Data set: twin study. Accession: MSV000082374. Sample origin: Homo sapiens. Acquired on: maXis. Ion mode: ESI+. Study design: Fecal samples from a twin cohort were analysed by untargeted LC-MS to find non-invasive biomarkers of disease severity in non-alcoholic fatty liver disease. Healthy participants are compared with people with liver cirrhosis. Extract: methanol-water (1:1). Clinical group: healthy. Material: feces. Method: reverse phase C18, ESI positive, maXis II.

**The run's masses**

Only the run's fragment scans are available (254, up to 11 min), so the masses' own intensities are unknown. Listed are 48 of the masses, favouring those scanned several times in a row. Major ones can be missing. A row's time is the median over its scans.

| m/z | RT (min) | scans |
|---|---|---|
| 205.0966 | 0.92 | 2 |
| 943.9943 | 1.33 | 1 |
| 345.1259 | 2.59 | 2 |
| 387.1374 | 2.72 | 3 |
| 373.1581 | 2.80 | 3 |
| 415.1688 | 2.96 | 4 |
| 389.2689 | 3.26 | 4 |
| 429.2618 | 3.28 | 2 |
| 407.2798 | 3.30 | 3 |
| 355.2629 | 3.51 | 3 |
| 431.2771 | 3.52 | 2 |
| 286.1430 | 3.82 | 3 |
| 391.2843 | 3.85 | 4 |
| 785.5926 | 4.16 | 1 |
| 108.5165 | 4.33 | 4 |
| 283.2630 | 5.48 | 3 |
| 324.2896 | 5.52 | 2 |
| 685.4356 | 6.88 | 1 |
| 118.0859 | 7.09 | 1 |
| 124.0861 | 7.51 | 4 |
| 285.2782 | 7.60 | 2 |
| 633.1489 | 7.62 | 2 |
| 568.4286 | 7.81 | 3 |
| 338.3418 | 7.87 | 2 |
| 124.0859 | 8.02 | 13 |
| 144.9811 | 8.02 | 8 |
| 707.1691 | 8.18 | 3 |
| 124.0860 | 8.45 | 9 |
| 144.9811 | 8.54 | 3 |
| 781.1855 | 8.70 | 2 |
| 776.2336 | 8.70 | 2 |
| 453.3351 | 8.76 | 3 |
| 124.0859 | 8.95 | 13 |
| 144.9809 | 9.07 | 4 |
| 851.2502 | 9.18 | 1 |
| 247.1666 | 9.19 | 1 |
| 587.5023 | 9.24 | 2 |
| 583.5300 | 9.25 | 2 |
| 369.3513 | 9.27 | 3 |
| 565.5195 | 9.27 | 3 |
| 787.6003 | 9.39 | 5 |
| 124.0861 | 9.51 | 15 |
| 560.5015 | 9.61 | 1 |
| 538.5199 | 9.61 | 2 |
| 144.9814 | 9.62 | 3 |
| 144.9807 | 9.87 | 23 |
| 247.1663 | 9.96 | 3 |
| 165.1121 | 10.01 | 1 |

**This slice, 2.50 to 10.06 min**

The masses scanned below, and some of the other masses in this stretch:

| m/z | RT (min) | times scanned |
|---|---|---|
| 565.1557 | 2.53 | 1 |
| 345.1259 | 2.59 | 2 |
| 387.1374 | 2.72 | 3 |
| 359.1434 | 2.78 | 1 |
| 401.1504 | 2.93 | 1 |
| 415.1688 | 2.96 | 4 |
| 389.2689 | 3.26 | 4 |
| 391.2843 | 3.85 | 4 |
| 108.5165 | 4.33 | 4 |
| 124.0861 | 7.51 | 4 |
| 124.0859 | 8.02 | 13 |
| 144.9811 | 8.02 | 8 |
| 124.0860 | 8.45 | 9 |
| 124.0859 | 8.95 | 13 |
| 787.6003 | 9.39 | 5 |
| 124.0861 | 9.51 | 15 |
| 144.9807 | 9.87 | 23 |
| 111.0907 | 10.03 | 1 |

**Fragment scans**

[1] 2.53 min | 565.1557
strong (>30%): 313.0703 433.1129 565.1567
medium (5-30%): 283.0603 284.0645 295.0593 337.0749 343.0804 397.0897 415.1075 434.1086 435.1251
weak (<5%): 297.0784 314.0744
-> Ion C26H29O14+, likely [M+H]+ of C26H28O14; structure open. (p = 0.95).
Peak assignments:
- 283.0603: C16H11O5+
- 295.0593: C17H11O5+
- 313.0703: C17H13O6+
- 337.0749: C12H17O11+
- 343.0804: C18H15O7+
- 397.0897: C21H17O8+
- 415.1075: C14H23O14+
- 433.1129: C21H21O10+
- 435.1251: C21H23O10+
- 565.1567: C26H29O14+ precursor
Structure candidates for C26H28O14 [M+H]+, most likely first:
- Isovitexin 2''-O-arabinoside, O=c1cc(-c2ccc(O)cc2)oc2cc(O)c(C3OC(CO)C(O)C(O)C3OC3OCC(O)C(O)C3O)c(O)c12: 10%
- O=c1cc(-c2ccc(O)cc2)oc2c(C3OC(CO)C(O)C(O)C3OC3OCC(O)C(O)C3O)c(O)cc(O)c12: 6%
- O=c1cc(-c2ccc(O)cc2)oc2c(C3OC(CO)C(O)C(O)C3OC3OC(CO)C(O)C3O)c(O)cc(O)c12: 4%
- something else: 80%

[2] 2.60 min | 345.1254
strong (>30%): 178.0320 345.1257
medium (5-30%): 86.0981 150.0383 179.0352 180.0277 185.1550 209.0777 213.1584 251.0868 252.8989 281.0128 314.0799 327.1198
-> Tentative composition C16H22N2NaO3S+. Another ion of the same compound would help confirm this. (p = 0.55).
Peak assignments:
- 178.0320: C9H8NOS+
- 251.0868: C15H16NaS+ (loss of CH6N2O3)
- 314.0799: C15H17NNaO3S+ (loss of CH5N)
- 345.1257: C16H22N2NaO3S+ precursor

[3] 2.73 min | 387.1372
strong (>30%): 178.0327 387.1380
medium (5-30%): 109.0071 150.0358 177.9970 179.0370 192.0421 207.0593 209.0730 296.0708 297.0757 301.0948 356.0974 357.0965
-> Composition C20H23N2O4S+; not identified further.

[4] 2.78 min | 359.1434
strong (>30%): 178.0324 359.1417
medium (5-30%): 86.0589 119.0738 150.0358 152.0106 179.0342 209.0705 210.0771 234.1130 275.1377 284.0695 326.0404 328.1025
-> Tentative composition C19H23N2O3S+. (p = 0.59).
Peak assignments:
- 86.0589: C4H8NO+
- 150.0358: C8H8NS+
- 178.0324: C9H8NOS+
- 209.0705: C13H9N2O+
- 234.1130: C13H16NO3+
- 275.1377: C15H19N2O3+ (loss of C4H4S)
- 359.1417: C19H23N2O3S+ precursor
Structure candidates for C19H22N2O3S [M+H]+, most likely first:
- CNCCN1C(=O)C(O)C(c2ccc(OC)cc2)Sc2ccccc21: 40%
- Deacetyl-O-demethyldiltiazem, CN(C)CCN1C(=O)C(O)C(c2ccc(O)cc2)Sc2ccccc21: 4%
- something else: 56%

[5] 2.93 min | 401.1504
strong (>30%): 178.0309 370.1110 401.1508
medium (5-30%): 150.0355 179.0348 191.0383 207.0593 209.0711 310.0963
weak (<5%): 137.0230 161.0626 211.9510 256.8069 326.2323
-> [M+H]+ of C21H24N2O4S; best candidate, uncertain: N-Desmethyl Diltiazem, CNCCN1C(=O)C(OC(C)=O)C(c2ccc(OC)cc2)Sc2ccccc21. (p = 0.54).
Peak assignments:
- 161.0626: C7H13O2S+
- 178.0309: C9H8NOS+
- 310.0963: C14H18N2O4S+•
- 370.1110: C20H20NO4S+ (loss of CH5N)
- 401.1508: C21H25N2O4S+ precursor
Structure candidates for C21H24N2O4S [M+H]+, most likely first:
- N-Desmethyl Diltiazem, CNCCN1C(=O)C(OC(C)=O)C(c2ccc(OC)cc2)Sc2ccccc21: 54%
- CC(=O)OC1C(=O)N(CCN(C)C)c2ccccc2SC1c1ccc(O)cc1: 7%
- something else: 39%

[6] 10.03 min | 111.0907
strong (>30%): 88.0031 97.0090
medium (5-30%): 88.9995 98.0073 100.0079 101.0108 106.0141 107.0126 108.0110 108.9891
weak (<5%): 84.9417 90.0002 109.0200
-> Tentative composition C6H11N2+. This scan alone may not settle the call. Some main peaks are unassigned, so the spectrum may be mixed.

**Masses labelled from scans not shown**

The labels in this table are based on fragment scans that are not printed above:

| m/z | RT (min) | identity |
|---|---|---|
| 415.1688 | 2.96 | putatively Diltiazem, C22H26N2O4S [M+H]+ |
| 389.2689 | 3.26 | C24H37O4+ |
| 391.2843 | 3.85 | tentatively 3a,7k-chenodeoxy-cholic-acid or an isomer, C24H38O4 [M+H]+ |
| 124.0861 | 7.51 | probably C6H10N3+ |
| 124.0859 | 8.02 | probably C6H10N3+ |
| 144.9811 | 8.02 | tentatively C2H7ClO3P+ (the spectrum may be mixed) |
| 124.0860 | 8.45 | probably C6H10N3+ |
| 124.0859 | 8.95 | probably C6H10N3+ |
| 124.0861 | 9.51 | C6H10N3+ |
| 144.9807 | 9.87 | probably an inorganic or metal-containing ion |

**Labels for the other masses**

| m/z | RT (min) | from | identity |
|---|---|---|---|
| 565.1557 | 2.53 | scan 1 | probably C26H28O14 [M+H]+ |
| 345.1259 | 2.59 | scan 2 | tentatively C16H22N2NaO3S+ |
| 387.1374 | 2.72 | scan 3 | probably C20H23N2O4S+ |
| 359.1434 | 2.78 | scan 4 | tentatively C19H23N2O3S+ |
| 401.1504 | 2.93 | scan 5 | tentatively N-Desmethyl Diltiazem, C21H24N2O4S [M+H]+ |
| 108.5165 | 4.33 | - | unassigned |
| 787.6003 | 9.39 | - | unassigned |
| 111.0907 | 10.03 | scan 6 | tentatively C6H11N2+ (the spectrum may be mixed) |